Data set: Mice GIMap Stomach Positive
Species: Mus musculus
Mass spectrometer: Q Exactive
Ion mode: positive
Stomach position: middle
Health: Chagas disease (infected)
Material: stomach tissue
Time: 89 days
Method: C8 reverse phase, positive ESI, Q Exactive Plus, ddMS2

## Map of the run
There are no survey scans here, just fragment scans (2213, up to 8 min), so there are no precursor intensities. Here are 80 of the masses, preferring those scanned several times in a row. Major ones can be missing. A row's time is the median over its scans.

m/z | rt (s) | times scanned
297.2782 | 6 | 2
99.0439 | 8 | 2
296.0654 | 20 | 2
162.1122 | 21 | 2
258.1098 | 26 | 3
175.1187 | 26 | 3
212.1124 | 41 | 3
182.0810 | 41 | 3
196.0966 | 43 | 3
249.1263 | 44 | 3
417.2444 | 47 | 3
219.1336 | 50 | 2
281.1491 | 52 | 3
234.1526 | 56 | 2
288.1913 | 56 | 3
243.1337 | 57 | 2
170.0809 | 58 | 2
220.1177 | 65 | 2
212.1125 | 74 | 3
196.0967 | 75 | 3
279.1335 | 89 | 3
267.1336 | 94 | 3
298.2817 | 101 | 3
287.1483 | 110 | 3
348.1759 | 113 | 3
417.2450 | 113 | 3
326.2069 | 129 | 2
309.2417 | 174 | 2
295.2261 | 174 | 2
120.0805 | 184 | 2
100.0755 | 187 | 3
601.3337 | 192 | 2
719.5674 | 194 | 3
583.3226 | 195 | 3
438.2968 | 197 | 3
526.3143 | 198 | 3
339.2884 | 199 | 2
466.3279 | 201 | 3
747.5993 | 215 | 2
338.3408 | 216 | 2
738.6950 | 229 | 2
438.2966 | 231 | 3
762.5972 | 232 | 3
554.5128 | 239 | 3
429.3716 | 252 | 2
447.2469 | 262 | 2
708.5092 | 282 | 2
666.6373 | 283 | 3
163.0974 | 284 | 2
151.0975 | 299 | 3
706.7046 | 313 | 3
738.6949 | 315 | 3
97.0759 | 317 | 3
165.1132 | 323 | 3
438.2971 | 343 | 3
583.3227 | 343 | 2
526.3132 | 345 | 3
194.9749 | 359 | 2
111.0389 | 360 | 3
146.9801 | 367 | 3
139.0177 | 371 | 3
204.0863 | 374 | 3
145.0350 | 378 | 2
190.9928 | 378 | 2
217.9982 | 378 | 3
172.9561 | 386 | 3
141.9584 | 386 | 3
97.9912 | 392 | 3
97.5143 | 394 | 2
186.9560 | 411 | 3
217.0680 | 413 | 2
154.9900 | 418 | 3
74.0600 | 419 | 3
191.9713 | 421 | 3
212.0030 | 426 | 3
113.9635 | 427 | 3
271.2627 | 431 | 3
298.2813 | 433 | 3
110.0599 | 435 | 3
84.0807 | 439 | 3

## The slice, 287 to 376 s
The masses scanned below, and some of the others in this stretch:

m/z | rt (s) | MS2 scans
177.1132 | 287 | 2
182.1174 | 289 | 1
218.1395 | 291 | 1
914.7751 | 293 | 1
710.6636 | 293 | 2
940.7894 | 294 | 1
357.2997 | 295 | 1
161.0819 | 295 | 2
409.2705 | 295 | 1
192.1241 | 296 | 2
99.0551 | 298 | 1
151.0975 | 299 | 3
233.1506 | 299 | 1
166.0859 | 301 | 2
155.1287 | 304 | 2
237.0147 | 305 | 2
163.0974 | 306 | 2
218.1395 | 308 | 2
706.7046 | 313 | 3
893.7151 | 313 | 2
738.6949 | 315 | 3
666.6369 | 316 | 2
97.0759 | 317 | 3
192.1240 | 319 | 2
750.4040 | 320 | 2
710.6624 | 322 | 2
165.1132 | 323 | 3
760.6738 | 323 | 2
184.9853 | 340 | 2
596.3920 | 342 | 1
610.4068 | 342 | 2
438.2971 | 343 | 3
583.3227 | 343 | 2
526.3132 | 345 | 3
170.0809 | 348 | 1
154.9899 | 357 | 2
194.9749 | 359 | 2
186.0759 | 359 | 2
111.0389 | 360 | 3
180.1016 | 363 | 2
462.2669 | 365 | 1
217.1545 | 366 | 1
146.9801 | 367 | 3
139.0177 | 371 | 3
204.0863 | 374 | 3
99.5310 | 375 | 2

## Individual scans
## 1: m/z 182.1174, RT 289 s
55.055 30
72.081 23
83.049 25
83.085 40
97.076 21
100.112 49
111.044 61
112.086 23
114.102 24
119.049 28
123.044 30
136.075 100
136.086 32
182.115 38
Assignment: Ion formula probably C10H16NO2+. This spectrum alone may not be enough to confirm it. Confidence 0.81.
Possible structures for C10H15NO2 [M+H]+ (probability): Etilefrine, CCNCC(O)c1cccc(O)c1 0.28 | other 0.72
Assigned peaks: 55.055 C4H7+ | 72.081 C4H10N+ | 83.049 C5H7O+ | 83.085 C6H11+ | 100.112 C6H14N+ | 111.044 C6H7O2+ | 119.049 C8H7O+ | 123.044 C7H7O2+ | 136.075 C8H10NO+

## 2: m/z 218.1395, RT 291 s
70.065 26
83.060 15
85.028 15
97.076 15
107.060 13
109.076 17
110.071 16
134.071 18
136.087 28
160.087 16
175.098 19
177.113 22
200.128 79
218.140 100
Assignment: Likely formula C11H15N5 ([M+H]+, ion C11H16N5+). This scan alone may not settle the call. Confidence 0.79.
Assigned peaks: 70.065 C4H8N+ | 83.060 C4H7N2+ | 97.076 C5H9N2+ | 107.060 C6H7N2+ | 109.076 C6H9N2+ | 110.071 C5H8N3+ | 134.071 C7H8N3+ | 136.087 C7H10N3+ | 160.087 C9H10N3+ | 175.098 C9H11N4+ | 218.140 precursor

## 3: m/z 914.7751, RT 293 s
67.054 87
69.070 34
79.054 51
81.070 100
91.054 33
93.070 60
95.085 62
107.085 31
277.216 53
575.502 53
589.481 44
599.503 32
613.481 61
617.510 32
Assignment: Ion formula probably C57H104NO7+. Confidence 0.58.
Assigned peaks: 67.054 C5H7+ | 69.070 C5H9+ | 79.054 C6H7+ | 81.070 C6H9+ | 91.054 C7H7+ | 93.070 C7H9+ | 95.085 C7H11+ | 107.085 C8H11+ | 277.216 C18H29O2+ | 575.502 C37H67O4+ | 589.481 C37H65O5+ | 599.503 C39H67O4+ | 613.481 C39H65O5+

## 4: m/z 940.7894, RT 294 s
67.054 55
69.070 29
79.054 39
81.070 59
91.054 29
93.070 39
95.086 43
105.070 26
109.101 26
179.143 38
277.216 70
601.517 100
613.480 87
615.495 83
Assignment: Ion formula probably C59H106NO7+. Confidence 0.55.
Assigned peaks: 67.054 C5H7+ | 69.070 C5H9+ | 79.054 C6H7+ | 81.070 C6H9+ | 91.054 C7H7+ | 93.070 C7H9+ | 95.086 C7H11+ | 105.070 C8H9+ | 109.101 C8H13+ | 179.143 C12H19O+ | 277.216 C18H29O2+ | 601.517 C39H69O4+ | 613.480 C39H65O5+ | 615.495 C39H67O5+

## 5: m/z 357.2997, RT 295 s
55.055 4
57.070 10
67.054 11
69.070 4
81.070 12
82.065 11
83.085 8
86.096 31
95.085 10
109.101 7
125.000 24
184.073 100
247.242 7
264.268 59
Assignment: Small ions: 109.101 C8H13+, 95.085 C7H11+, 86.096 C5H12N+, 83.085 C6H11+, 82.065 C5H8N+, 81.070 C6H9+, 67.054 C5H7+, 57.070 C4H9+.

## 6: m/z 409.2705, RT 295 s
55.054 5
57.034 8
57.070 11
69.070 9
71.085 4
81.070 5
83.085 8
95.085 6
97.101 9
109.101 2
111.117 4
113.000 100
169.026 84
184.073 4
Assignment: Likely formula C20H41O6P ([M+H]+, ion C20H42O6P+). Confidence 0.90.
Possible structures for C20H41O6P [M+H]+ (probability): CCCCCCCCCCCCCCCC1OCC(COP(=O)(O)OC)O1 (in silico) 0.19 | other 0.81
Assigned peaks: 55.054 C4H7+ | 57.034 C3H5O+ | 57.070 C4H9+ | 69.070 C5H9+ | 81.070 C6H9+ | 83.085 C6H11+ | 95.085 C7H11+ | 97.101 C7H13+ | 111.117 C8H15+ | 113.000 CH6O4P+ | 169.026 C4H10O5P+

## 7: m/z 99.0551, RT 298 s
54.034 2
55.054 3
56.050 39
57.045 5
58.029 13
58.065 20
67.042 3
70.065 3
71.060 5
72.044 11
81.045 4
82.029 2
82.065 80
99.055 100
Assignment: Likely formula C4H6N2O ([M+H]+, ion C4H7N2O+).

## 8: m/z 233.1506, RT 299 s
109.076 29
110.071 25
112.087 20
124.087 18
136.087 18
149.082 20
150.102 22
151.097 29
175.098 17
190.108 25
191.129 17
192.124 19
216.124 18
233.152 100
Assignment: The ion is C11H17N6+. This scan alone may not settle the call. Confidence 0.91.
Assigned peaks: 109.076 C6H9N2+ | 110.071 C5H8N3+ | 112.087 C5H10N3+ | 124.087 C6H10N3+ | 136.087 C7H10N3+ | 149.082 C7H9N4+ | 150.102 C8H12N3+ | 151.097 C7H11N4+ | 175.098 C9H11N4+ | 190.108 C9H12N5+ | 191.129 C10H15N4+ | 192.124 C9H14N5+ | 216.124 C11H14N5+ | 233.152 precursor

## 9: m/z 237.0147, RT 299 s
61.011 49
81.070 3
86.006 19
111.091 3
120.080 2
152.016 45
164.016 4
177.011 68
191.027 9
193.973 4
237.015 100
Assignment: Tentatively 2-(4,5-dihydro-1,3-thiazol-2-yl)-1,3-benzothiazol-6-ol, Oc1ccc2nc(C3=NCCS3)sc2c1 (C10H8N2OS2, [M+H]+). Confidence 0.54.
Possible structures for C10H8N2OS2 [M+H]+ (probability): 2-(4,5-dihydro-1,3-thiazol-2-yl)-1,3-benzothiazol-6-ol, Oc1ccc2nc(C3=NCCS3)sc2c1 0.54 | other 0.46
Assigned peaks: 61.011 C2H5S+ | 86.006 C3H4NS+ | 152.016 C7H6NOS+ | 164.016 C8H6NOS+ | 177.011 C8H5N2OS+ | 191.027 C9H7N2OS+ | 237.015 precursor

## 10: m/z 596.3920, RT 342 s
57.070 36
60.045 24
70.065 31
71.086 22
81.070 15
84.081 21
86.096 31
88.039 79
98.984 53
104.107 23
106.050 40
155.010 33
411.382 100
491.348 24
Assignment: [M+H]+ of LPS 23:0, C29H58NO9P. Confidence 0.92.
Assigned peaks: 57.070 C4H9+ | 60.045 C2H6NO+ | 70.065 C4H8N+ | 71.086 C5H11+ | 81.070 C6H9+ | 84.081 C5H10N+ | 86.096 C5H12N+ | 88.039 C3H6NO2+ | 98.984 H4O4P+ | 104.107 C5H14NO+ | 106.050 C3H8NO3+ | 155.010 C3H8O5P+ | 411.382 C26H51O3+ | 491.348 C26H52O6P+

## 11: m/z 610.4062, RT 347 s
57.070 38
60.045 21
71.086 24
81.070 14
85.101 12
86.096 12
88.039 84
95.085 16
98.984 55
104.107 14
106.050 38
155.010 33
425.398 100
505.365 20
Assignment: [M+H]+ of LPS 24:0, C30H60NO9P. Confidence 0.95.
Assigned peaks: 57.070 C4H9+ | 60.045 C2H6NO+ | 71.086 C5H11+ | 81.070 C6H9+ | 85.101 C6H13+ | 86.096 C5H12N+ | 88.039 C3H6NO2+ | 95.085 C7H11+ | 98.984 H4O4P+ | 104.107 C5H14NO+ | 106.050 C3H8NO3+ | 155.010 C3H8O5P+ | 425.398 C27H53O3+ | 505.365 C27H54O6P+

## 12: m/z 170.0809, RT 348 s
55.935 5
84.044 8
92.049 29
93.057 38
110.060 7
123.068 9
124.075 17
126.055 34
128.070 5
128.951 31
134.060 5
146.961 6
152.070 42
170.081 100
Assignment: The ion is C8H12NO3+. Confidence 0.98.
Possible structures for C8H11NO3 [M+H]+ (probability): pyridoxine, Cc1ncc(CO)c(CO)c1O 0.08 | 6-Acetyl-2,3-dihydro-2-(hydroxymethyl)-4(1H)-pyridinone, CC(=O)C1=CC(=O)CC(CO)N1 0.05 | 7-(hydroxymethyl)-2,3-dihydro-1H-pyrrolizine-1,2-diol, OCc1ccn2c1C(O)C(O)C2 0.04 | other 0.83
Assigned peaks: 84.044 C4H6NO+ | 92.049 C6H6N+ | 93.057 C6H7N+• | 110.060 C6H8NO+ | 123.068 C7H9NO+• | 124.075 C7H10NO+ | 126.055 C6H8NO2+ | 128.070 C6H10NO2+ | 134.060 C8H8NO+ | 152.070 C8H10NO2+ | 170.081 precursor

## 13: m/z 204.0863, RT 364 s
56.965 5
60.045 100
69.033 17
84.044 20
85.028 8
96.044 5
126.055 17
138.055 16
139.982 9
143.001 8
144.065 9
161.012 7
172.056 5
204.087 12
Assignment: The ion is C8H14NO5+. Confidence 1.00. Likely class: Organooxygen compounds.
Assigned peaks: 60.045 C2H6NO+ | 69.033 C4H5O+ | 84.044 C4H6NO+ | 85.028 C4H5O2+ | 96.044 C5H6NO+ | 126.055 C6H8NO2+ | 138.055 C7H8NO2+ | 144.065 C6H10NO3+ | 204.087 precursor

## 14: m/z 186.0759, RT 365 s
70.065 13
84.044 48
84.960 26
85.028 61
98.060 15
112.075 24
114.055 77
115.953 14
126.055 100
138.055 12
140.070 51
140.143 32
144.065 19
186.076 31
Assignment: The ion is C8H12NO4+. Confidence 1.00.
Assigned peaks: 70.065 C4H8N+ | 84.044 C4H6NO+ | 85.028 C4H5O2+ | 98.060 C5H8NO+ | 112.075 C6H10NO+ | 114.055 C5H8NO2+ | 126.055 C6H8NO2+ | 138.055 C7H8NO2+ | 140.070 C7H10NO2+ | 144.065 C6H10NO3+ | 186.076 precursor

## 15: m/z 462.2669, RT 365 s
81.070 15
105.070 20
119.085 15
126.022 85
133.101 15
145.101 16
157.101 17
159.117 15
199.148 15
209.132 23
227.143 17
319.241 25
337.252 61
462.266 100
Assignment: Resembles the [M+H-2H2O]+ spectrum of Taurocholic acid (CC(CCC(=O)NCCS(=O)(=O)O)C1CCC2C3C(O)CC4CC(O)CCC4(C)C3CC(O)C12C, m/z 480.2778); the precursor differs by -H2O. (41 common, 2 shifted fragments) That gives C26H40NO4S+. The link is tentative.
Assigned peaks: 81.070 C6H9+ | 105.070 C8H9+ | 119.085 C9H11+ | 126.022 C2H8NO3S+ | 133.101 C10H13+ | 145.101 C11H13+ | 157.101 C12H13+ | 159.117 C12H15+ | 199.148 C15H19+ | 209.132 C16H17+ | 319.241 C24H31+ | 337.252 C24H33O+ | 462.266 precursor

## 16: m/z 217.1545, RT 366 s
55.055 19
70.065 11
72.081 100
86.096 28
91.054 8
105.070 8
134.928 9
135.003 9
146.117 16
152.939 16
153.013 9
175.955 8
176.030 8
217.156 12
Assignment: Likely formula C10H20N2O3 ([M+H]+, ion C10H21N2O3+). Confidence 0.91. Likely class: Carboxylic acids and derivatives.
Assigned peaks: 55.055 C4H7+ | 70.065 C4H8N+ | 72.081 C4H10N+ | 86.096 C5H12N+ | 91.054 C7H7+ | 105.070 C8H9+ | 146.117 C7H16NO2+ | 217.156 precursor

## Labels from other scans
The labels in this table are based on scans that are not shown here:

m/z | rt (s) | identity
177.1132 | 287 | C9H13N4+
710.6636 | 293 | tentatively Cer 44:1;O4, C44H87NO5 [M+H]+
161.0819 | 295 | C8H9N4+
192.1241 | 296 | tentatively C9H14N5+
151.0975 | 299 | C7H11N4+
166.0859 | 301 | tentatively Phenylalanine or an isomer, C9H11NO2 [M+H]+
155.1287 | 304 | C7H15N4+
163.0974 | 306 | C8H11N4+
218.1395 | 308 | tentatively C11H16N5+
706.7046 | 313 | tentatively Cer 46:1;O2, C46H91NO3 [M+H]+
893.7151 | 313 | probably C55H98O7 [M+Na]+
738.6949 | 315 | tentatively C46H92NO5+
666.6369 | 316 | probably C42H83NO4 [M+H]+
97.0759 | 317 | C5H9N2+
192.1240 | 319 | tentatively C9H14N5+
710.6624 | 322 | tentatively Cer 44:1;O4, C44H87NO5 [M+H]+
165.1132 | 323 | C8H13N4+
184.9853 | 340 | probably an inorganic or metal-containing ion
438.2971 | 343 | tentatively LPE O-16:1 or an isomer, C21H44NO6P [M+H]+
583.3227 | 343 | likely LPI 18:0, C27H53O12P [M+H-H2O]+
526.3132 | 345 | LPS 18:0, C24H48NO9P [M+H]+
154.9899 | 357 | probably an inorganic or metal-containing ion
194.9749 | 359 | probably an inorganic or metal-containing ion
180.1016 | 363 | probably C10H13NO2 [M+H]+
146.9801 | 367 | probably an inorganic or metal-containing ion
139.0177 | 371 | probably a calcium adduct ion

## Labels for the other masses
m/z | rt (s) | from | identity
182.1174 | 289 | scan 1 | tentatively C10H16NO2+
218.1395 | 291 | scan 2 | probably C11H15N5 [M+H]+
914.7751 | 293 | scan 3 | tentatively C57H104NO7+
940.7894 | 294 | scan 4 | tentatively C59H106NO7+
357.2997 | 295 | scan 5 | unknown
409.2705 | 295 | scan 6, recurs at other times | probably C20H41O6P [M+H]+ (perhaps background, or a peak's tail)
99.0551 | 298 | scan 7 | probably C4H6N2O [M+H]+
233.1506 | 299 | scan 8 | probably C11H17N6+
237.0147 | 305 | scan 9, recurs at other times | tentatively 2-(4,5-dihydro-1,3-thiazol-2-yl)-1,3-benzothiazol-6-ol, C10H8N2OS2 [M+H]+ (perhaps background, or a peak's tail)
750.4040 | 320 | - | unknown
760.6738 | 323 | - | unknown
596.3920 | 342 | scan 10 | LPS 23:0, C29H58NO9P [M+H]+
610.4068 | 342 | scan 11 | LPS 24:0, C30H60NO9P [M+H]+
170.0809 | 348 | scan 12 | C8H12NO3+
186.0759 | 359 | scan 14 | C8H12NO4+
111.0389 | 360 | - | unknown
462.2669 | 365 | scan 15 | C26H40NO4S+
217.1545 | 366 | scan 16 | probably C10H20N2O3 [M+H]+
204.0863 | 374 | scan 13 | C8H14NO5+
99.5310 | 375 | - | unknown